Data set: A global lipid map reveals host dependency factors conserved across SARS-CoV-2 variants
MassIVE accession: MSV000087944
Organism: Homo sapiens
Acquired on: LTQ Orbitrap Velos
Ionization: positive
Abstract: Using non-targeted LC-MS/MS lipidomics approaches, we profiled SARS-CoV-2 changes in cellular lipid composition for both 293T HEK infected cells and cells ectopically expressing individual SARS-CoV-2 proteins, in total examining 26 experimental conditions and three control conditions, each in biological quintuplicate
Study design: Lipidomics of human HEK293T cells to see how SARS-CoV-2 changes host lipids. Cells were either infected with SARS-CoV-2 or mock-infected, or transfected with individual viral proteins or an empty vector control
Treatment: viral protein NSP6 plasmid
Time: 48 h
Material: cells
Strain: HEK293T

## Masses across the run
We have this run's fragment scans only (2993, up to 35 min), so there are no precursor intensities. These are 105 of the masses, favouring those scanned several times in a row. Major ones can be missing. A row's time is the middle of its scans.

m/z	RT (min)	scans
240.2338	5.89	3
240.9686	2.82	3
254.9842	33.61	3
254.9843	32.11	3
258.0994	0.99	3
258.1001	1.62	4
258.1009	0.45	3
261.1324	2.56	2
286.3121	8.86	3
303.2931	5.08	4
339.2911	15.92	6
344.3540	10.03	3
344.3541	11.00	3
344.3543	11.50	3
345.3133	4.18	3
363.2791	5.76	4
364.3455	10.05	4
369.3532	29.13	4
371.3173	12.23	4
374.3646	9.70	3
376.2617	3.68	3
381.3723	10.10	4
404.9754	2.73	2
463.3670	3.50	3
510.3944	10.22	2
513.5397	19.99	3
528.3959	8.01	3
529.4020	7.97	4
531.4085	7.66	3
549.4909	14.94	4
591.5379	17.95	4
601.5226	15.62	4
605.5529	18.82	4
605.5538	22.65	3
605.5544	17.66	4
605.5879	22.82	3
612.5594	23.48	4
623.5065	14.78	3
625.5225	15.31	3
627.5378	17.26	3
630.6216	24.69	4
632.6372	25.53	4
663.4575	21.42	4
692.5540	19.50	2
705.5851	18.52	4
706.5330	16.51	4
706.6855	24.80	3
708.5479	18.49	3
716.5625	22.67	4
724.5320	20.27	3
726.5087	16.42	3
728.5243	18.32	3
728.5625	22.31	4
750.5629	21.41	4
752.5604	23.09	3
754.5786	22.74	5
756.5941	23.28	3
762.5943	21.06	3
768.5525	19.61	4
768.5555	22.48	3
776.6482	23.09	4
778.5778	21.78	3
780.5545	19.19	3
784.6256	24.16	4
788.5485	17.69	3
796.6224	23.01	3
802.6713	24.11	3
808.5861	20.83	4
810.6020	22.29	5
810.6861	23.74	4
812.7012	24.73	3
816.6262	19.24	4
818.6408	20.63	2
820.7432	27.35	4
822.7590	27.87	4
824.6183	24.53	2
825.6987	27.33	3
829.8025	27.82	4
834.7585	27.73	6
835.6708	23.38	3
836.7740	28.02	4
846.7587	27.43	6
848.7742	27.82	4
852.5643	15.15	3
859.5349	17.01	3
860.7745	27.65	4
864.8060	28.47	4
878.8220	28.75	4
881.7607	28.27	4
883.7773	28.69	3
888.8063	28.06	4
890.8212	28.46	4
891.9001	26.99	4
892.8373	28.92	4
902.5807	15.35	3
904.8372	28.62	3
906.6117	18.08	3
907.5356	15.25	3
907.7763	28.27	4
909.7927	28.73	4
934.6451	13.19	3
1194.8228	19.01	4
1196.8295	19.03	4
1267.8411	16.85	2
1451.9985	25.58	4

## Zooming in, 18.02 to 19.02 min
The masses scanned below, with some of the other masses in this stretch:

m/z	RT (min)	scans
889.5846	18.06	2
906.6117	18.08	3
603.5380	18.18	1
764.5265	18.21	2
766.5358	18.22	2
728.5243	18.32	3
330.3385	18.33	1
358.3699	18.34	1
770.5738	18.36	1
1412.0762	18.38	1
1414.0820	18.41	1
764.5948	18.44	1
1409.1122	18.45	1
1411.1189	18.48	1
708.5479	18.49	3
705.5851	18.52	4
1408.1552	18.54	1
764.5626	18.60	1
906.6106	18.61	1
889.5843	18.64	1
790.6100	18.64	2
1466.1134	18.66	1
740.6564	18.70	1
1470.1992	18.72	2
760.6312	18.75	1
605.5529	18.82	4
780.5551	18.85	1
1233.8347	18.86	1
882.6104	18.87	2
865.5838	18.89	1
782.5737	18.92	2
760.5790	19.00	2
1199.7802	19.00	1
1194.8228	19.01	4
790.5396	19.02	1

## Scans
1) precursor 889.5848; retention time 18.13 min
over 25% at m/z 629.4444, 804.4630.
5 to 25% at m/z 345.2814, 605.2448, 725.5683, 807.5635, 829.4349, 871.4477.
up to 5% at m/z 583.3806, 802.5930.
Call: Tentatively the lipid PI 38:3 (C47H85O13P, [M+H]+). A better scan would help confirm this.
Peak assignments:
  725.5683: C46H78O4P+
  629.4444: C31H66O10P+
  583.3806: C32H56O7P+
  345.2814: C23H37O2+

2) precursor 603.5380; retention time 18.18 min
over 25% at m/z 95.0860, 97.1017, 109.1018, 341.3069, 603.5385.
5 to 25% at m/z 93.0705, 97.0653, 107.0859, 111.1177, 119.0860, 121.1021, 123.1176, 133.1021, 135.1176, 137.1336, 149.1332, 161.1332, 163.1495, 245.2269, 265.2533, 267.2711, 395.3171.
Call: Likely formula C39H72O5 ([M+H-H2O]+, ion C39H71O4+). Class: Glycerolipids.
Peak assignments:
  603.5385: precursor
  395.3171: C24H43O4+
  341.3069: C21H41O3+
  265.2533: C18H33O+
  245.2269: C18H29+
  163.1495: C12H19+
  161.1332: C12H17+
  149.1332: C11H17+
  137.1336: C10H17+
  135.1176: C10H15+
  133.1021: C10H13+
  123.1176: C9H15+
  121.1021: C9H13+
  119.0860: C9H11+
  111.1177: C8H15+
  109.1018: C8H13+
  107.0859: C8H11+
  97.1017: C7H13+
  97.0653: C6H9O+
  95.0860: C7H11+
  93.0705: C7H9+

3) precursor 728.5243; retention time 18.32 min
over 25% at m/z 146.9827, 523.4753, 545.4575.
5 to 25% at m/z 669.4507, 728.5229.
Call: Likely formula C38H76NO8P ([M+Na]+, ion C38H76NNaO8P+).
Peak assignments:
  728.5229: precursor
  669.4507: C35H67NaO8P+ loss of C3H9N
  523.4753: C33H63O4+
  146.9827: C2H5NaO4P+

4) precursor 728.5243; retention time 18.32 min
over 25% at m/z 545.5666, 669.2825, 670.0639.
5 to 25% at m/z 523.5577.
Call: Ion formula C38H76NNaO8P+; adduct and structure open. A better scan would help confirm this. Much of the strong signal is not assigned to this ion.

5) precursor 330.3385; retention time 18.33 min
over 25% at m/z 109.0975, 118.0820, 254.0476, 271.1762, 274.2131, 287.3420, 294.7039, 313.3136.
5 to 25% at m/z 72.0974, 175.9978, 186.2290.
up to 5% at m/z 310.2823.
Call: Best ion formula, uncertain: C20H44NO2+. Much of the strong signal is not assigned to this ion.

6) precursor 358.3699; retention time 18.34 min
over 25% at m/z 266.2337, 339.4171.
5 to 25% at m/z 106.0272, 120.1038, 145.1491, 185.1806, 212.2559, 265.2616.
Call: Best ion formula, uncertain: C22H48NO2+. Much of the strong signal is not assigned to this ion.

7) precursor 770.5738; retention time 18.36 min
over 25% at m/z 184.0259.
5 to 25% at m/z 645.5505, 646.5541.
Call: Likely formula C43H80NO8P ([M+H]+, ion C43H81NO8P+).
Peak assignments:
  645.5505: C41H73O5+ loss of C2H8NO3P
  184.0259: C7H6NO5+

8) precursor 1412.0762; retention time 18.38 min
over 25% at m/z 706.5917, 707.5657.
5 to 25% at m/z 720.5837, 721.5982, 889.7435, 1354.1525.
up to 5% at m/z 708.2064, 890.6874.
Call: Best ion formula, uncertain: C76H153N2O16P2+. This ion alone may not settle the call. Much of the strong signal is not assigned to this ion.

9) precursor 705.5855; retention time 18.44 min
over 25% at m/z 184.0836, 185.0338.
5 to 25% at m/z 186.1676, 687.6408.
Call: Best ion formula, uncertain: C47H77O4+. A better scan would help confirm this. Much of the strong signal is not assigned to this ion.

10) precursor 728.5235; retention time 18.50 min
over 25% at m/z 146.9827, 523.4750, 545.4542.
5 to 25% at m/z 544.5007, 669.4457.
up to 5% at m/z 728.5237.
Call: Likely formula C38H76NO8P ([M+Na]+, ion C38H76NNaO8P+). Class: Glycerophospholipids.
Peak assignments:
  728.5237: precursor
  523.4750: C33H63O4+
  146.9827: C2H5NaO4P+

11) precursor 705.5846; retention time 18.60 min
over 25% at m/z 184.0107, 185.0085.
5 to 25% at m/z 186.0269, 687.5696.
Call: Best ion formula, uncertain: C47H77O4+. A better scan would help confirm this. Much of the strong signal is not assigned to this ion.

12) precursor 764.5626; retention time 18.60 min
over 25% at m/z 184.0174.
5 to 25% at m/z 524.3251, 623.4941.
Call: Best ion formula, uncertain: C44H79NO7P+.
Peak assignments:
  184.0174: C7H7NO3P+

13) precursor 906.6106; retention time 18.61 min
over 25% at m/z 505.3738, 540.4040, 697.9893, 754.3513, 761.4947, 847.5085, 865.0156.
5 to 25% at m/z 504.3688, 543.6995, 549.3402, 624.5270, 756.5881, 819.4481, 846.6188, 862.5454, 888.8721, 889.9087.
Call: Best ion formula, uncertain: C47H89NO13P+. Much of the strong signal is not assigned to this ion.

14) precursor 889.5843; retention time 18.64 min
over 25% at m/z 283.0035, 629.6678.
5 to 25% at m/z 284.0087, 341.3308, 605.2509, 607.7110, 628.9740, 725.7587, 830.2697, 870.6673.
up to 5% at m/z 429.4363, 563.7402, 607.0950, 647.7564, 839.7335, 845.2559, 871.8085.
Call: Best ion formula, uncertain: C47H86O13P+. A better scan would help confirm this. Much of the strong signal is not assigned to this ion.

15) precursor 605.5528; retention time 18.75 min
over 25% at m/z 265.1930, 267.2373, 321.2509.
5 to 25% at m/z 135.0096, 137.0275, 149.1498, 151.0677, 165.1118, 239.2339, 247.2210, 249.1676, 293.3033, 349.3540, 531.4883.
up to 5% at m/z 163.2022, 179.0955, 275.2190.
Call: Ion formula C39H73O4+; adduct and structure open. A better scan would help confirm this.

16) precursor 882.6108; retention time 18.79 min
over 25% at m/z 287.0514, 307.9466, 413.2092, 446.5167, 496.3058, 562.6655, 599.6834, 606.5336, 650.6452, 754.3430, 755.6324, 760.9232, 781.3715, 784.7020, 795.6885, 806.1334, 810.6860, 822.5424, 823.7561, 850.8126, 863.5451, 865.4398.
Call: Best ion formula, uncertain: C45H89NO13P+. This ion alone may not settle the call.

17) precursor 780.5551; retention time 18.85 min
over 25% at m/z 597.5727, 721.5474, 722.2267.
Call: Ion formula C42H80NNaO8P+; adduct and structure open. A better scan would help confirm this.

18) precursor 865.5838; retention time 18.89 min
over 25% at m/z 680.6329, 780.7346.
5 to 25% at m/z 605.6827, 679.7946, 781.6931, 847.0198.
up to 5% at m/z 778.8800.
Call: Best ion formula, uncertain: C45H86O13P+. This ion alone may not settle the call. Much of the strong signal is not assigned to this ion.

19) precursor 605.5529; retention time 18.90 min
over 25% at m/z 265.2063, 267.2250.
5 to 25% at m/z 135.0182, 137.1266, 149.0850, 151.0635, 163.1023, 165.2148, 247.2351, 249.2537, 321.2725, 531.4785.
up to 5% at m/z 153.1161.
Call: Best ion formula, uncertain: C39H73O4+. A better scan would help confirm this. Much of the strong signal is not assigned to this ion.

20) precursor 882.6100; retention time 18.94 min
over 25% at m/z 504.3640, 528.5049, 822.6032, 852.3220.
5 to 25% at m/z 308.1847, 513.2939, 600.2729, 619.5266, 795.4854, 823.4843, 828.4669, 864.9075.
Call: Best ion formula, uncertain: C45H89NO13P+. This ion alone may not settle the call.

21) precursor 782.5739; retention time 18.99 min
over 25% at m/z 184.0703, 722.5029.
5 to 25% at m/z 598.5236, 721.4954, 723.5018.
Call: Ion formula C44H81NO8P+; adduct and structure open.

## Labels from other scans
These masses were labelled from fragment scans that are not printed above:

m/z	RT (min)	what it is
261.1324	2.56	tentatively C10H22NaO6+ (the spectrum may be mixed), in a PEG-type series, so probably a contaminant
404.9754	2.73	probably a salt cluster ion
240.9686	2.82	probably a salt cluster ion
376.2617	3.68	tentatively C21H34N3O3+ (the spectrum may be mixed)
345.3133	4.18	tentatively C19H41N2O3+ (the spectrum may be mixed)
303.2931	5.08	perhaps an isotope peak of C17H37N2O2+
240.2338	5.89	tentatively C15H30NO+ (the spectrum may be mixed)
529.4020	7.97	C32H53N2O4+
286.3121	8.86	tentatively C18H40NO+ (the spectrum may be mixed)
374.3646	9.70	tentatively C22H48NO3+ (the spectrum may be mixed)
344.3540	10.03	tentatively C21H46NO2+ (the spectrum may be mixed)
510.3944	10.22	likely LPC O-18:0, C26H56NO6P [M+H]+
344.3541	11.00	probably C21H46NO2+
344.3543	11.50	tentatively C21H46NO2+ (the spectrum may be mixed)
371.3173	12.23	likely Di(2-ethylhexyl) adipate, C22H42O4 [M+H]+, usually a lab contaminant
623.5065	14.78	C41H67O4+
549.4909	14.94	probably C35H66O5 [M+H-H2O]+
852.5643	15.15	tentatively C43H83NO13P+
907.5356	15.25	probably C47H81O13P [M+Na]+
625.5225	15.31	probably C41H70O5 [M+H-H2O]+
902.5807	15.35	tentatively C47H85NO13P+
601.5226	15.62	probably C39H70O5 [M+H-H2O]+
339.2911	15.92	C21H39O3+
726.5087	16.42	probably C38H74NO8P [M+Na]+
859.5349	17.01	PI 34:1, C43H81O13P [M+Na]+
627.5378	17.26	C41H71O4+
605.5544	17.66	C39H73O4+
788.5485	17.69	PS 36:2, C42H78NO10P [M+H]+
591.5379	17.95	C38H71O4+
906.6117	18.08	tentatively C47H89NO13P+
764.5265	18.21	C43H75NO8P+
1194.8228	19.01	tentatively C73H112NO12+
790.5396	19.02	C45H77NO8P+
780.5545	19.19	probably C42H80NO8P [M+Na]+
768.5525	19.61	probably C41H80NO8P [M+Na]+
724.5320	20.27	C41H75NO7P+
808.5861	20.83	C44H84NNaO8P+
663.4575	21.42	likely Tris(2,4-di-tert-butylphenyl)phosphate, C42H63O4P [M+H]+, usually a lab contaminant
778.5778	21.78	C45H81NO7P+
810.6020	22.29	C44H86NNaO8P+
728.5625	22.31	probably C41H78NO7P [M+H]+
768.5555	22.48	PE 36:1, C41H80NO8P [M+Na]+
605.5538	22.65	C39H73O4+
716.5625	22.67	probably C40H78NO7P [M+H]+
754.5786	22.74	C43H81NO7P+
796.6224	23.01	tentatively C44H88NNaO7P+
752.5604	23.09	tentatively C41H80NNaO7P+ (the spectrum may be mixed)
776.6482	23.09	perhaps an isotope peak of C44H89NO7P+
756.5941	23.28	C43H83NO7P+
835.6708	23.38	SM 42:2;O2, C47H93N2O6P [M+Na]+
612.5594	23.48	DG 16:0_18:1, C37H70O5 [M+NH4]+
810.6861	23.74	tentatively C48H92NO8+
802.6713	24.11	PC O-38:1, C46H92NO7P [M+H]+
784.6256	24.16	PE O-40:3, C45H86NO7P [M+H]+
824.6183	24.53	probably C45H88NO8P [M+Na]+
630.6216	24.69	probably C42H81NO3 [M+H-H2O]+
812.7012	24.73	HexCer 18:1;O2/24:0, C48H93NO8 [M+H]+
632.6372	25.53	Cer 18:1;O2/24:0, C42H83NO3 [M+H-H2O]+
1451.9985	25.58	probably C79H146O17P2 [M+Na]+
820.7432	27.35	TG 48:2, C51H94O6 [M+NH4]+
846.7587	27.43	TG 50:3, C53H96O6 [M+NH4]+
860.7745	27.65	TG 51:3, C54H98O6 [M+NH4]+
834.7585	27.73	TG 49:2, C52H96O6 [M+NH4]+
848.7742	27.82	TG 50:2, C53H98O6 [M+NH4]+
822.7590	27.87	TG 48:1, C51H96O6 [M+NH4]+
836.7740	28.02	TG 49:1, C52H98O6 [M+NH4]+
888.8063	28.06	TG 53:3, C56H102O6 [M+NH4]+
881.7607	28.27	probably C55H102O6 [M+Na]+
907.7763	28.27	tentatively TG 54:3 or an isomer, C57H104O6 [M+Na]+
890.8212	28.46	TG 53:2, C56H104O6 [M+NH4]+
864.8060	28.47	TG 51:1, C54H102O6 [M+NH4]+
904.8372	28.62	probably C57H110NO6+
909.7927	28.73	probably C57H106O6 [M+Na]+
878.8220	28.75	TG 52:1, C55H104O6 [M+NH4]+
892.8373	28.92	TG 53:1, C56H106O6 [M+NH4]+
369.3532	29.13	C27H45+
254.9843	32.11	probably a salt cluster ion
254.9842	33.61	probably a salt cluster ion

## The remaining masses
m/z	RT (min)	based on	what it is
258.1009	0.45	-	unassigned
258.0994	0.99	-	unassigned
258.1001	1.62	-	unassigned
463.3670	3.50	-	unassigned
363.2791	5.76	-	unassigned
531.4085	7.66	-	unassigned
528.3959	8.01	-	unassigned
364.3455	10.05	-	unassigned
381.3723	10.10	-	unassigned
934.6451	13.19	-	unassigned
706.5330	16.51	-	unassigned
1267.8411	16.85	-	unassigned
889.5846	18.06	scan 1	tentatively PI 38:3, C47H85O13P [M+H]+
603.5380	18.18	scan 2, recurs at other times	probably C39H72O5 [M+H-H2O]+ (perhaps background, or a peak's tail)
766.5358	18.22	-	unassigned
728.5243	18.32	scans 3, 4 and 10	probably C38H76NO8P [M+Na]+
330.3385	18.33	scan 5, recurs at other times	tentatively C20H44NO2+ (the spectrum may be mixed) (perhaps background, or a peak's tail)
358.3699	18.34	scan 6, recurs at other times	tentatively C22H48NO2+ (the spectrum may be mixed) (perhaps background, or a peak's tail)
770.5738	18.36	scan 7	probably C43H80NO8P [M+H]+
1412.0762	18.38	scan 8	tentatively C76H153N2O16P2+ (the spectrum may be mixed)
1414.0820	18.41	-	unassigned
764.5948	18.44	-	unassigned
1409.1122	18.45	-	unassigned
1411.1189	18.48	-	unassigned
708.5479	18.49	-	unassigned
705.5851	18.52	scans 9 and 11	tentatively C47H77O4+ (the spectrum may be mixed)
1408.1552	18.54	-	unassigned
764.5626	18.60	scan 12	tentatively C44H79NO7P+
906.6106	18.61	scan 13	tentatively C47H89NO13P+ (the spectrum may be mixed)
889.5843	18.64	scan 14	tentatively C47H86O13P+ (the spectrum may be mixed)
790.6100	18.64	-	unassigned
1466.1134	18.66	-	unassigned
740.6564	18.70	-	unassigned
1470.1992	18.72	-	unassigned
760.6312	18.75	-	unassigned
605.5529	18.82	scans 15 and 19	probably C39H73O4+
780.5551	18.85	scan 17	probably C42H80NNaO8P+
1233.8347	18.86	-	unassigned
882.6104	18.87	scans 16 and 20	tentatively C45H89NO13P+
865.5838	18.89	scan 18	tentatively C45H86O13P+ (the spectrum may be mixed)
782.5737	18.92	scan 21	probably C44H81NO8P+
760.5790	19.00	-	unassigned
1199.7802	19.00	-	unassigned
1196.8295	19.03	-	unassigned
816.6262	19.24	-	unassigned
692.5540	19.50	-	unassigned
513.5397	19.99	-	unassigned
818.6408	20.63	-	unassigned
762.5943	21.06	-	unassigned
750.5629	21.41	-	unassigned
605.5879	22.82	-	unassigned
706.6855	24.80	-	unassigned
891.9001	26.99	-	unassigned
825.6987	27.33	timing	probably [M+Na]+ of the molecule that gives 820.7432 (TG 48:2)
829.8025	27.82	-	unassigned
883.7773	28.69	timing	probably [M+Na]+ of the molecule that gives 878.8220 (TG 52:1)

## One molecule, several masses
- At 27.35 min, 2 masses probably come from one molecule, TG 48:2 (C51H94O6): 820.7432 [M+NH4]+ and 825.6987 [M+Na]+.
- At 28.75 min, 2 masses probably come from one molecule, TG 52:1 (C55H104O6): 878.8220 [M+NH4]+ and 883.7773 [M+Na]+.